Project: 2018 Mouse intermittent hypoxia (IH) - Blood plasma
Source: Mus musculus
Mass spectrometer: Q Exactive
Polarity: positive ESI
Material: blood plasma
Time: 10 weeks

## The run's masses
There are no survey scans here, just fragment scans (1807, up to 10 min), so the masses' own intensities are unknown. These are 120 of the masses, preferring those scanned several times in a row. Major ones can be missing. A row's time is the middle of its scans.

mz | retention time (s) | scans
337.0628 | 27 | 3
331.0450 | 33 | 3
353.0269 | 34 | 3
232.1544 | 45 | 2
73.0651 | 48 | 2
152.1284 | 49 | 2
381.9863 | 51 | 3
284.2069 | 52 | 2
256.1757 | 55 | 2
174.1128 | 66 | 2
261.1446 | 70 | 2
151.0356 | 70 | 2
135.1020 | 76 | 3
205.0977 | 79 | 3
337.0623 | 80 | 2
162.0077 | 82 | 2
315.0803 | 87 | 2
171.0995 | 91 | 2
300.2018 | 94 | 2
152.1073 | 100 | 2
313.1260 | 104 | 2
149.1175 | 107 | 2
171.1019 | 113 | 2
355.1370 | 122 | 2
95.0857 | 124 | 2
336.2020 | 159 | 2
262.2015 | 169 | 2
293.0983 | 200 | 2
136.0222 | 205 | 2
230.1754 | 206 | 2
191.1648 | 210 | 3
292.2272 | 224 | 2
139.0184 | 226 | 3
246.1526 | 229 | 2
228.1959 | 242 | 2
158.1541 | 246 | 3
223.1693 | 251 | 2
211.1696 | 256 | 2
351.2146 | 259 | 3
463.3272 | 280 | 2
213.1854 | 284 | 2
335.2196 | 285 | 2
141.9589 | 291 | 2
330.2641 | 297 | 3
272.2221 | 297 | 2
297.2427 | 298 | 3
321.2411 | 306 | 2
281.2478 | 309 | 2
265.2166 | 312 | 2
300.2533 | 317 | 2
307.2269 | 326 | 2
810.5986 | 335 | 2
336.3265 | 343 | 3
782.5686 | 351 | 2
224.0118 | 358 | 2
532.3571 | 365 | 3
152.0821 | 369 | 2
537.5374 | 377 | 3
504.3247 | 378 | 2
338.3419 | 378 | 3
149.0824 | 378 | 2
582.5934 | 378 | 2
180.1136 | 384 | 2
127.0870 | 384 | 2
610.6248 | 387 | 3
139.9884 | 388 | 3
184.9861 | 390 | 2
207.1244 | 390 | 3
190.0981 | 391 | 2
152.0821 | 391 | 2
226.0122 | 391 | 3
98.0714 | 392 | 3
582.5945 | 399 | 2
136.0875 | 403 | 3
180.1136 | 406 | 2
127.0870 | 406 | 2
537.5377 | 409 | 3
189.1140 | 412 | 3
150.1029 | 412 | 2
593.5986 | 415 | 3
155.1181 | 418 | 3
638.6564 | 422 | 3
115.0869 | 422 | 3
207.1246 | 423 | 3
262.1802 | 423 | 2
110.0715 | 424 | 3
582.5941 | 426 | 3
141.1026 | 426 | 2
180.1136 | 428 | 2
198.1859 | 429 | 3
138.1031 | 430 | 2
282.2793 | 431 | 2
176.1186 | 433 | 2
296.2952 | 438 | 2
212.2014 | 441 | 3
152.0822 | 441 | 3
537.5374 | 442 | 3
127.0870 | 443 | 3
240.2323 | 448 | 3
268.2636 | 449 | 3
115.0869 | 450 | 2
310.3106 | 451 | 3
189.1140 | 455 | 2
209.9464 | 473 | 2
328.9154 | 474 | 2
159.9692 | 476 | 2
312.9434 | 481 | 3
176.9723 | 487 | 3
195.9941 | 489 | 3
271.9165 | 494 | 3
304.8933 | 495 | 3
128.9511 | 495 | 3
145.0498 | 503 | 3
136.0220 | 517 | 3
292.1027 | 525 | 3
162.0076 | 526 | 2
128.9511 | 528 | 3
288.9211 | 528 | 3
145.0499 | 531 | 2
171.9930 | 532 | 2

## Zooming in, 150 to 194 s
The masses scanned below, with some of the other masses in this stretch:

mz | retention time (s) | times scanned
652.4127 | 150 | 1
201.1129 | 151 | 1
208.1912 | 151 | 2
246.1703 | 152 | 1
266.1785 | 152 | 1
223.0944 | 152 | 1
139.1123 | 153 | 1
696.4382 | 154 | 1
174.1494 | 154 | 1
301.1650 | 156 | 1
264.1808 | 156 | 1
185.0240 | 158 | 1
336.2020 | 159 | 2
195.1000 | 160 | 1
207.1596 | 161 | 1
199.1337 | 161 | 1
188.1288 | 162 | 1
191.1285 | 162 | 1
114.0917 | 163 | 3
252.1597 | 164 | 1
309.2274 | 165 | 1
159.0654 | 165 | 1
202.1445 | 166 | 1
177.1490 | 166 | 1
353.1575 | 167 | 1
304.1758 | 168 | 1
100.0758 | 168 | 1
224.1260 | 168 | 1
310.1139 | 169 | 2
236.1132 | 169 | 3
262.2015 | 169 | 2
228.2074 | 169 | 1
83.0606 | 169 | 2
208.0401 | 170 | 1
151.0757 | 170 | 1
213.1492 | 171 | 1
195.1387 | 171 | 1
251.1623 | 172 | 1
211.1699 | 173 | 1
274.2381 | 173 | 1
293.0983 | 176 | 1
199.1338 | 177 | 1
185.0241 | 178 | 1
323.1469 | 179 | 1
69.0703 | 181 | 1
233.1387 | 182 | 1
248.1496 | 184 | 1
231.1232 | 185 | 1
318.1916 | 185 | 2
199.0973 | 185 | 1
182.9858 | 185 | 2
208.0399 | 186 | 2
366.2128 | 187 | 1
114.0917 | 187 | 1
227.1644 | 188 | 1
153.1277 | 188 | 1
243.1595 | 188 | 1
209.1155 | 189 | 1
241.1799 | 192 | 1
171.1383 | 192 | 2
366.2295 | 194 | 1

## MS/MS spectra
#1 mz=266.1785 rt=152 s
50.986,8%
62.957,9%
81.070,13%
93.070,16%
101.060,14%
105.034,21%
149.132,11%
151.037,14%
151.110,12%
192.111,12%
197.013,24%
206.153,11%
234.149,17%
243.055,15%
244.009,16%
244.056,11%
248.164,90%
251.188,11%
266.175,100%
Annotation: No formula scored well. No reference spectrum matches.

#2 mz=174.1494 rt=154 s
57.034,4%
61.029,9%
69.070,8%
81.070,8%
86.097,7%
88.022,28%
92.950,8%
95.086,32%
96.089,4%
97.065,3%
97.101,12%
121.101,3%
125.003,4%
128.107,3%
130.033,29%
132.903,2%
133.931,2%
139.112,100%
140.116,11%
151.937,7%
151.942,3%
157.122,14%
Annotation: C9H20NO2+; most likely C9H16O2 as [M+NH4]+. No structure assigned.
Annotated peaks:
  61.029 C2H5O2+ loss of C7H15N
  69.070 C5H9+ loss of C4H11NO2
  81.070 C6H9+
  95.086 C7H11+
  97.101 C7H13+ loss of C2H7NO2
  139.112 C9H15O+ loss of H2O + NH3
  157.122 C9H17O2+ loss of NH3
Possible structures for C9H16O2 [M+NH4]+ (probability):
  -Nonanolactone, CCCCCC1CCC(=O)O1 (0.17)
  nonane-2,8-dione, CC(=O)CCCCCC(C)=O (0.05)
  something else (0.78)

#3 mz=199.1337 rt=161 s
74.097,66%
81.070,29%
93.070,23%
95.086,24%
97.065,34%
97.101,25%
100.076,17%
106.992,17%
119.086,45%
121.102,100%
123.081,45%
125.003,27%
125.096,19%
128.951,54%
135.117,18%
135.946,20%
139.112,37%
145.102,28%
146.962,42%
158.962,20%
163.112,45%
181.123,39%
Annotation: Ion formula probably C11H19O3+. The call may need more than this one scan.
Annotated peaks:
  81.070 C6H9+ loss of C5H10O3
  93.070 C7H9+ loss of C4H10O3
  95.086 C7H11+ loss of C4H8O3
  97.065 C6H9O+ loss of C5H10O2
  97.101 C7H13+ loss of C4H6O3
  119.086 C9H11+
  121.102 C9H13+ loss of C2H6O3
  123.081 C8H11O+ loss of C3H8O2
  125.096 C8H13O+ loss of C3H6O2
  135.117 C10H15+ loss of CH2O2 + H2O
  139.112 C9H15O+ loss of C2H4O2
  145.102 C11H13+ loss of 3 H2O
  163.112 C11H15O+ loss of 2 H2O
  181.123 C11H17O2+ loss of H2O

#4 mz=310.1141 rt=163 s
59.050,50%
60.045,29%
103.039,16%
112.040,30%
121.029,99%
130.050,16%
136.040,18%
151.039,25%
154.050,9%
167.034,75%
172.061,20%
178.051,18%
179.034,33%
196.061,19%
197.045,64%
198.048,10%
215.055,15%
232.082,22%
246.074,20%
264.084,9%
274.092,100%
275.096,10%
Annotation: Likely N-acetylneuraminate, CC(=O)NC1C(O)CC(O)(C(=O)O)OC1C(O)C(O)CO or a close isomer (C11H19NO9, [M+H]+).
Annotated peaks:
  59.050 C3H7O+
  60.045 C2H6NO+
  103.039 C4H7O3+
  112.040 C5H6NO2+ loss of C6H14O7
  121.029 C7H5O2+
  130.050 C5H8NO3+ loss of C6H12O6
  136.040 C7H6NO2+
  151.039 C8H7O3+
  154.050 C7H8NO3+
  167.034 C8H7O4+
  172.061 C7H10NO4+ loss of C4H10O5
  178.051 C9H8NO3+
  179.034 C9H7O4+
  196.061 C9H10NO4+
  197.045 C9H9O5+
  215.055 C9H11O6+
  232.082 C9H14NO6+ loss of C2H6O3
  246.074 C10H14O7+•
  274.092 C11H16NO7+ loss of 2 H2O
Possible structures for C11H19NO9 [M+H]+ (probability):
  N-acetylneuraminate, CC(=O)NC1C(O)CC(O)(C(=O)O)OC1C(O)C(O)CO (0.36)
  Aceneuramic acid, CC(=O)NC(C(O)CC(=O)C(=O)O)C(O)C(O)C(O)CO (0.06)
  CC(=O)NC1C(O)CC(O)(C(=O)O)OC(CO)C(O)C1O (0.05)
  something else (0.53)

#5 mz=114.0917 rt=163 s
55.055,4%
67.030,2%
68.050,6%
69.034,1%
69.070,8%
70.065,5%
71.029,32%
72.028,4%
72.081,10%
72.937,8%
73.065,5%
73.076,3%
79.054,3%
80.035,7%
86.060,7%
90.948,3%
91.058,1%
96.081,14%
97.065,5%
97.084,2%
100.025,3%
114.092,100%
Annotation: C6H12NO+; most likely C6H11NO as [M+H]+. No structure assigned.
Annotated peaks:
  55.055 C4H7+ loss of C2H5NO
  68.050 C4H6N+ loss of C2H6O
  69.034 C4H5O+ loss of C2H7N
  69.070 C5H9+ loss of CH3NO
  70.065 C4H8N+ loss of C2H4O
  72.081 C4H10N+ loss of C2H2O
  73.065 C4H9O+ loss of C2H3N
  79.054 C6H7+ loss of H2O + NH3
  86.060 C4H8NO+ loss of C2H4
  96.081 C6H10N+ loss of H2O
  97.065 C6H9O+ loss of NH3
  114.092 C6H12NO+ precursor

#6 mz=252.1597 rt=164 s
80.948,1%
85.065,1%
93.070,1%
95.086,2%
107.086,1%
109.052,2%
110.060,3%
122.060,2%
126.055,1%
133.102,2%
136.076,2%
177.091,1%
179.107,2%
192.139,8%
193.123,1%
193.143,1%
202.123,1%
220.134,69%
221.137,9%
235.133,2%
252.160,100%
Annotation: C14H22NO3+; most likely C14H21NO3 as [M+H]+. No structure assigned.
Annotated peaks:
  192.139 C12H18NO+ loss of C2H4O2
  220.134 C13H18NO2+ loss of CH4O
  252.160 C14H22NO3+ precursor
Possible structures for C14H21NO3 [M+H]+ (probability):
  COC(=O)CCCCCCCc1ccc(O)cn1 (in silico) (0.10)
  something else (0.90)

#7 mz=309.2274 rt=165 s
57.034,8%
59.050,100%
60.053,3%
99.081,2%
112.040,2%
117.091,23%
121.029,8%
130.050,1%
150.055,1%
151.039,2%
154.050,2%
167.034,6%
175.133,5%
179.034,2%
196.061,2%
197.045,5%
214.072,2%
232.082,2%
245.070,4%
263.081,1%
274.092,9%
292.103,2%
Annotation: Ion formula C15H33O6+; adduct and structure open. Likely class: Organooxygen compounds.
Annotated peaks:
  57.034 C3H5O+
  59.050 C3H7O+
  117.091 C6H13O2+ loss of C9H20O4
  175.133 C9H19O3+ loss of C6H14O3

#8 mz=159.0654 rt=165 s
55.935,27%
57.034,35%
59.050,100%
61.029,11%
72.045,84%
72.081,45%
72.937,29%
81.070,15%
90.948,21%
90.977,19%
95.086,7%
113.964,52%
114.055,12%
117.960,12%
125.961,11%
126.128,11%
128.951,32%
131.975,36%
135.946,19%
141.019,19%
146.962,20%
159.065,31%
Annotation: Ion formula C7H11O4+; adduct and structure open. Possibly formed in the source. Some main peaks are unassigned, so the spectrum may be mixed.

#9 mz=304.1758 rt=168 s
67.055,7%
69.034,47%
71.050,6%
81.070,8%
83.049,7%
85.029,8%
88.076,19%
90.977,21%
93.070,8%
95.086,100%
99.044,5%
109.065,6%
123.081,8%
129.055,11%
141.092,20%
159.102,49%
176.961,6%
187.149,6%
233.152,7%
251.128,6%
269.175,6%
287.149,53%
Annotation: Ion formula C14H26NO6+; adduct and structure open.
Annotated peaks:
  67.055 C5H7+
  69.034 C4H5O+
  71.050 C4H7O+
  81.070 C6H9+
  83.049 C5H7O+
  85.029 C4H5O2+
  93.070 C7H9+
  95.086 C7H11+
  99.044 C5H7O2+
  109.065 C7H9O+ loss of C7H17NO5
  123.081 C8H11O+ loss of C6H15NO5
  129.055 C6H9O3+ loss of C8H17NO3
  141.092 C8H13O2+ loss of C6H13NO4
  159.102 C8H15O3+ loss of C6H11NO3
  251.128 C14H19O4+ loss of 2 H2O + NH3
  287.149 C14H23O6+ loss of NH3

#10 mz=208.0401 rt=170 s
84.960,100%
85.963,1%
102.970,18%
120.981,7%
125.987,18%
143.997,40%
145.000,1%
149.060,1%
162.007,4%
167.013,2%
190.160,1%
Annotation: Reads as calcium adduct ion (CaC7H10N3O2+).

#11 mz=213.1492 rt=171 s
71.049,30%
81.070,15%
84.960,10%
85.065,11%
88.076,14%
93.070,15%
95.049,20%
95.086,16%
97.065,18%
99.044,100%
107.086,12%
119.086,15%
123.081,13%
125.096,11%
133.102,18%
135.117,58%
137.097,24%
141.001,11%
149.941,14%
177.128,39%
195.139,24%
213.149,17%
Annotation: Ion formula C12H21O3+; adduct and structure open.
Annotated peaks:
  71.049 C4H7O+ loss of C8H14O2
  81.070 C6H9+ loss of C6H12O3
  85.065 C5H9O+ loss of C7H12O2
  93.070 C7H9+ loss of C5H12O3
  95.049 C6H7O+ loss of C6H14O2
  95.086 C7H11+ loss of C5H10O3
  97.065 C6H9O+ loss of C6H12O2
  99.044 C5H7O2+ loss of C7H14O
  107.086 C8H11+ loss of C4H10O3
  119.086 C9H11+
  123.081 C8H11O+ loss of C4H10O2
  125.096 C8H13O+ loss of C4H8O2
  133.102 C10H13+
  135.117 C10H15+ loss of C2H6O3
  137.097 C9H13O+ loss of C3H8O2
  177.128 C12H17O+ loss of 2 H2O
  195.139 C12H19O2+ loss of H2O
  213.149 C12H21O3+ precursor

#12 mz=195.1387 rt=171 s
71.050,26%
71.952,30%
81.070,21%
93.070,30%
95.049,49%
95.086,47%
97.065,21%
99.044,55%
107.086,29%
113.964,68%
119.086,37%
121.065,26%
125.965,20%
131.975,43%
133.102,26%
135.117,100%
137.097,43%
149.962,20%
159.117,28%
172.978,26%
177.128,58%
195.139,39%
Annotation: C12H19O2+; most likely C12H18O2 as [M+H]+. No structure assigned.
Annotated peaks:
  71.050 C4H7O+ loss of C8H12O
  81.070 C6H9+ loss of C6H10O2
  93.070 C7H9+ loss of C5H10O2
  95.049 C6H7O+ loss of C6H12O
  95.086 C7H11+ loss of C5H8O2
  97.065 C6H9O+ loss of C6H10O
  99.044 C5H7O2+ loss of C7H12
  107.086 C8H11+ loss of C4H8O2
  119.086 C9H11+ loss of C3H8O2
  121.065 C8H9O+ loss of C4H10O
  133.102 C10H13+ loss of C2H6O2
  135.117 C10H15+ loss of C2H4O2
  137.097 C9H13O+ loss of C3H6O
  159.117 C12H15+ loss of 2 H2O
  177.128 C12H17O+ loss of H2O
  195.139 C12H19O2+ precursor

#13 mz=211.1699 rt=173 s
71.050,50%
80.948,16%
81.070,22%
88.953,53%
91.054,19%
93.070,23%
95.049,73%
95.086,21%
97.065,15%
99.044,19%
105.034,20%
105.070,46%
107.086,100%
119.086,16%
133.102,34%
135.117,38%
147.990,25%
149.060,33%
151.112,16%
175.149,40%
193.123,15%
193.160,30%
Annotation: C13H23O2+; most likely C13H22O2 as [M+H]+. No structure assigned.
Annotated peaks:
  71.050 C4H7O+ loss of C9H16O
  81.070 C6H9+ loss of C7H14O2
  91.054 C7H7+
  93.070 C7H9+ loss of C6H14O2
  95.049 C6H7O+ loss of C7H16O
  95.086 C7H11+ loss of C6H12O2
  97.065 C6H9O+ loss of C7H14O
  99.044 C5H7O2+ loss of C8H16
  105.070 C8H9+
  107.086 C8H11+ loss of C5H12O2
  133.102 C10H13+
  135.117 C10H15+ loss of C3H8O2
  151.112 C10H15O+ loss of C3H8O
  175.149 C13H19+ loss of 2 H2O
  193.160 C13H21O+ loss of H2O

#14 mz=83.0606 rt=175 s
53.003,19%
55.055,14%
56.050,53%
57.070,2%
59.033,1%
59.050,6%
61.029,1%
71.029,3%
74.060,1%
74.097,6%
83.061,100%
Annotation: C4H7N2+; most likely C4H6N2 as [M+H]+. No structure assigned.
Annotated peaks:
  56.050 C3H6N+ loss of HCN
  83.061 C4H7N2+ precursor
Possible structures for C4H6N2 [M+H]+ (probability):
  Fomepizole, Cc1cn[nH]c1 (0.42)
  4-methylimidazole, Cc1cnc[nH]1 (0.08)
  something else (0.50)

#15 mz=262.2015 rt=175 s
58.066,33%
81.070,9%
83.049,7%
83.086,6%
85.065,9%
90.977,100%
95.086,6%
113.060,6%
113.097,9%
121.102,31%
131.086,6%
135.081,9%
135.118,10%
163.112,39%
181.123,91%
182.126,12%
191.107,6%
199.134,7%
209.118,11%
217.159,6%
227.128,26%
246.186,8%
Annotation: Ion formula probably C13H28NO4+. The call may need more than this one scan.
Annotated peaks:
  81.070 C6H9+
  83.049 C5H7O+
  83.086 C6H11+ loss of C7H17NO4
  85.065 C5H9O+ loss of C8H19NO3
  95.086 C7H11+
  113.060 C6H9O2+
  113.097 C7H13O+ loss of C6H15NO3
  121.102 C9H13+
  131.086 C10H11+
  135.081 C9H11O+
  135.118 C10H15+
  163.112 C11H15O+
  181.123 C11H17O2+
  199.134 C11H19O3+

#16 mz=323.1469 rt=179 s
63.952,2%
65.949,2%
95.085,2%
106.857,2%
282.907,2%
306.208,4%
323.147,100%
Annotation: Ion formula C15H24NaO6+; adduct and structure open. This ion alone may not settle the call.

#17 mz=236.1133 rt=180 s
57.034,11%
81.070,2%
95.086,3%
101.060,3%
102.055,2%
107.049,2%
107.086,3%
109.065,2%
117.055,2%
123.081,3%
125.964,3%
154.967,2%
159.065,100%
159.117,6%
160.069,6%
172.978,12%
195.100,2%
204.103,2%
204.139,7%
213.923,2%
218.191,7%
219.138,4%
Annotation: Tentatively triacetin, CC(=O)OCC(COC(C)=O)OC(C)=O (C9H14O6, [M+NH4]+).
Annotated peaks:
  57.034 C3H5O+ loss of C6H13NO5
  159.065 C7H11O4+ loss of C2H7NO2
Possible structures for C9H14O6 [M+NH4]+ (probability):
  triacetin, CC(=O)OCC(COC(C)=O)OC(C)=O (0.53)
  something else (0.47)

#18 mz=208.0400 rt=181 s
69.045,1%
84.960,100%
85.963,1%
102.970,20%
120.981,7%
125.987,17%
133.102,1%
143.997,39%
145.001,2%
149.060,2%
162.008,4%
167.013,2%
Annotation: Reads as calcium adduct ion (CaC7H10N3O2+).

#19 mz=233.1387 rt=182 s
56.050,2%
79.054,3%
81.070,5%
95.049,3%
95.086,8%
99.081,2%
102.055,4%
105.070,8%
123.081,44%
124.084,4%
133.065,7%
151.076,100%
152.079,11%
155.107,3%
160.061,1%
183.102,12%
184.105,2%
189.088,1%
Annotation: C11H21O5+; most likely C11H20O5 as [M+H]+. No structure assigned.
Annotated peaks:
  81.070 C6H9+ loss of C5H12O5
  95.086 C7H11+ loss of C4H10O5
  105.070 C8H9+
  123.081 C8H11O+
  133.065 C9H9O+
  151.076 C9H11O2+
  183.102 C10H15O3+

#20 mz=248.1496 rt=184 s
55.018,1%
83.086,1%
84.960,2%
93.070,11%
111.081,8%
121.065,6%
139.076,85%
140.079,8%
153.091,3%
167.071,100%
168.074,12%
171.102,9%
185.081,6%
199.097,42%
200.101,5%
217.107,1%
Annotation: C11H22NO5+; most likely C11H18O5 as [M+NH4]+. No structure assigned.
Annotated peaks:
  93.070 C7H9+
  111.081 C7H11O+ loss of C4H11NO4
  121.065 C8H9O+
  139.076 C8H11O2+
  167.071 C9H11O3+
  171.102 C9H15O3+ loss of C2H7NO2
  185.081 C9H13O4+
  199.097 C10H15O4+

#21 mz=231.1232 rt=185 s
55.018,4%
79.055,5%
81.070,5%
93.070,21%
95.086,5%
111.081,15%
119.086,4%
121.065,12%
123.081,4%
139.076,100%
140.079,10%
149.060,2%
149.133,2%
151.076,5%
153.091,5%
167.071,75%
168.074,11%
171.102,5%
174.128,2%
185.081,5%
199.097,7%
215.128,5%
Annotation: Elutes with scan 20, and the two masses fit one molecule, C11H18O5, as [M+NH4]+ there and [M+H]+ here. That would make the ion C11H19O5+.
Annotated peaks:
  55.018 C3H3O+ loss of C8H16O4
  79.055 C6H7+ loss of C5H12O5
  81.070 C6H9+ loss of C5H10O5
  93.070 C7H9+ loss of C4H10O5
  95.086 C7H11+ loss of C4H8O5
  111.081 C7H11O+ loss of C4H8O4
  121.065 C8H9O+
  139.076 C8H11O2+ loss of C3H8O3
  151.076 C9H11O2+
  153.091 C9H13O2+ loss of C2H6O3
  167.071 C9H11O3+
  171.102 C9H15O3+ loss of C2H4O2
  185.081 C9H13O4+ loss of C2H6O
  199.097 C10H15O4+ loss of CH4O
Possible structures for C11H18O5 [M+H]+ (probability):
  dimethyl 4-oxononanedioate, COC(=O)CCCCC(=O)CCC(=O)OC (0.18)
  something else (0.82)

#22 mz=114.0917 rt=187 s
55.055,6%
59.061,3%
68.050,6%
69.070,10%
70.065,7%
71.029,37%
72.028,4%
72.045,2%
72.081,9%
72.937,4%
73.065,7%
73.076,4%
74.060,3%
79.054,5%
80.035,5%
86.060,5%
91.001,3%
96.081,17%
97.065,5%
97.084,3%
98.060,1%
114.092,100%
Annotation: C6H12NO+; most likely C6H11NO as [M+H]+. No structure assigned.
Annotated peaks:
  55.055 C4H7+ loss of C2H5NO
  68.050 C4H6N+ loss of C2H6O
  69.070 C5H9+ loss of CH3NO
  70.065 C4H8N+ loss of C2H4O
  72.045 C3H6NO+ loss of C3H6
  72.081 C4H10N+ loss of C2H2O
  73.065 C4H9O+ loss of C2H3N
  74.060 C3H8NO+ loss of C3H4
  79.054 C6H7+ loss of H2O + NH3
  86.060 C4H8NO+ loss of C2H4
  96.081 C6H10N+ loss of H2O
  97.065 C6H9O+ loss of NH3
  114.092 C6H12NO+ precursor

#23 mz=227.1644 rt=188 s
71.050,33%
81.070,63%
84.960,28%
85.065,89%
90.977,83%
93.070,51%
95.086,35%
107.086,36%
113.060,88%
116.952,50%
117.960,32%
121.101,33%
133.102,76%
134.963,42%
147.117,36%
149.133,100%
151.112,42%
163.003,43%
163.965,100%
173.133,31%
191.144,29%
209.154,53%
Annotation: C13H23O3+; most likely C13H22O3 as [M+H]+. No structure assigned.
Annotated peaks:
  71.050 C4H7O+ loss of C9H16O2
  81.070 C6H9+ loss of C7H14O3
  85.065 C5H9O+ loss of C8H14O2
  93.070 C7H9+ loss of C6H14O3
  95.086 C7H11+ loss of C6H12O3
  107.086 C8H11+ loss of C5H12O3
  113.060 C6H9O2+ loss of C7H14O
  121.101 C9H13+ loss of C4H10O3
  133.102 C10H13+
  147.117 C11H15+
  149.133 C11H17+ loss of C2H6O3
  151.112 C10H15O+ loss of C3H8O2
  173.133 C13H17+ loss of 3 H2O
  191.144 C13H19O+ loss of 2 H2O
  209.154 C13H21O2+ loss of H2O

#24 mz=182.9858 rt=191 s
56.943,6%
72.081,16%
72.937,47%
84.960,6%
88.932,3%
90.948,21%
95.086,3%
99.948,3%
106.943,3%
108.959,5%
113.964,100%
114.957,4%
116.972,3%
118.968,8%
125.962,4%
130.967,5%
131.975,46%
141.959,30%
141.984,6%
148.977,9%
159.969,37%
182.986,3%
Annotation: Reads as inorganic or metal-containing ion.

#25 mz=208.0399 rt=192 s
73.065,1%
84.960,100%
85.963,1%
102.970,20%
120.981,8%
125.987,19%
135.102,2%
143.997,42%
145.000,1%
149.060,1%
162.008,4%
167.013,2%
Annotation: Reads as calcium adduct ion (CaC7H10N3O2+).

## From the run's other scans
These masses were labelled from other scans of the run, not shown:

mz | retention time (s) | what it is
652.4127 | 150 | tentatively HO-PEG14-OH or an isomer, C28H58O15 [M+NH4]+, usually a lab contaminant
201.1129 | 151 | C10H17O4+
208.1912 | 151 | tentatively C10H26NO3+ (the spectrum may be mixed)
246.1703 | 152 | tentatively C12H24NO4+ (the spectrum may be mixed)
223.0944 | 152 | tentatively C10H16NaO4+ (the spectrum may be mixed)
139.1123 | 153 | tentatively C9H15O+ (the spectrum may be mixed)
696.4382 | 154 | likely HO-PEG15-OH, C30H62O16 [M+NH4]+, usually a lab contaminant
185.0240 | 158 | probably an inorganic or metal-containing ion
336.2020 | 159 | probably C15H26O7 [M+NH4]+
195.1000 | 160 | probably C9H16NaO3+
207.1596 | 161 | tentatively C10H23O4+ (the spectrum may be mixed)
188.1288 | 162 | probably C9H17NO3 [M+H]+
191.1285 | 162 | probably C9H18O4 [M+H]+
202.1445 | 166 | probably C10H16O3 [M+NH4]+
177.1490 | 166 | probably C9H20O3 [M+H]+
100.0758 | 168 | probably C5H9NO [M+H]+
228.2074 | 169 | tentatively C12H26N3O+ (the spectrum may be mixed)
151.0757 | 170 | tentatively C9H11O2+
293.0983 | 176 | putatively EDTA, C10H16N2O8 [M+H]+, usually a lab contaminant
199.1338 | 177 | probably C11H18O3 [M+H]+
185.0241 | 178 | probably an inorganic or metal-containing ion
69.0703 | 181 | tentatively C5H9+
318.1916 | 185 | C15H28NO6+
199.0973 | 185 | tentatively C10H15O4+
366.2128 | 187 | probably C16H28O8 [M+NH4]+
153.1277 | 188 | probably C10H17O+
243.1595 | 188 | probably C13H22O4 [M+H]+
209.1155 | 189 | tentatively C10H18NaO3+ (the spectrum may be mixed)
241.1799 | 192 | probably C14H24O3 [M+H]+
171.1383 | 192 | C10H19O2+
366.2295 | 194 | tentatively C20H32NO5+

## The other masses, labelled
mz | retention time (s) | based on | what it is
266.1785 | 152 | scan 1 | unassigned
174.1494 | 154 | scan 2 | probably C9H16O2 [M+NH4]+
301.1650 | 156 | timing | probably [M+H-H2O]+ of the molecule that gives 336.2020 (C15H26O7)
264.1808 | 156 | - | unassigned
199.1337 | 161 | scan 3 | tentatively C11H19O3+
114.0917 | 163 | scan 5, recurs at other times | probably C6H11NO [M+H]+ (perhaps background, or a peak's tail)
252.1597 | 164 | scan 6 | probably C14H21NO3 [M+H]+
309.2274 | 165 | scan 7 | C15H33O6+
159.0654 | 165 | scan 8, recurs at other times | probably C7H11O4+ (the spectrum may be mixed) (perhaps background, or a peak's tail)
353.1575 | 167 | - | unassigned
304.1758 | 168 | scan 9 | C14H26NO6+
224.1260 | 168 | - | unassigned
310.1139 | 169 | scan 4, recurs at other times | likely N-acetylneuraminate or an isomer, C11H19NO9 [M+H]+ (perhaps background, or a peak's tail)
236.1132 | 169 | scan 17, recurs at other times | tentatively triacetin, C9H14O6 [M+NH4]+ (perhaps background, or a peak's tail)
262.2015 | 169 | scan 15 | tentatively C13H28NO4+
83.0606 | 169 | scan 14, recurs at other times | probably C4H6N2 [M+H]+ (perhaps background, or a peak's tail)
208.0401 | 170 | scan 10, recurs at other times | probably a calcium adduct ion (perhaps background, or a peak's tail)
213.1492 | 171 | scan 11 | C12H21O3+
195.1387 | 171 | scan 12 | probably C12H18O2 [M+H]+
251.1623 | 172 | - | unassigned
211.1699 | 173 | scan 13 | probably C13H22O2 [M+H]+
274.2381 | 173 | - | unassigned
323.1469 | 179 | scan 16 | probably C15H24NaO6+
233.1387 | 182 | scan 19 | probably C11H20O5 [M+H]+
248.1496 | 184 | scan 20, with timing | probably [M+NH4]+ of the molecule that gives 231.1232 (C11H18O5)
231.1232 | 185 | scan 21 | probably C11H18O5 [M+H]+
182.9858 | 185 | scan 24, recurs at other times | probably an inorganic or metal-containing ion (perhaps background, or a peak's tail)
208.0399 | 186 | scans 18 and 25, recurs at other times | probably a calcium adduct ion (perhaps background, or a peak's tail)
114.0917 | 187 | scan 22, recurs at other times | probably C6H11NO [M+H]+ (perhaps background, or a peak's tail)
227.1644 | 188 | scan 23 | probably C13H22O3 [M+H]+

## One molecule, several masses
- At 159 s, 2 masses probably come from one molecule, C15H26O7: 336.2020 [M+NH4]+ and 301.1650 [M+H-H2O]+.
- At 185 s, 2 masses probably come from one molecule, C11H18O5: 231.1232 [M+H]+ and 248.1496 [M+NH4]+.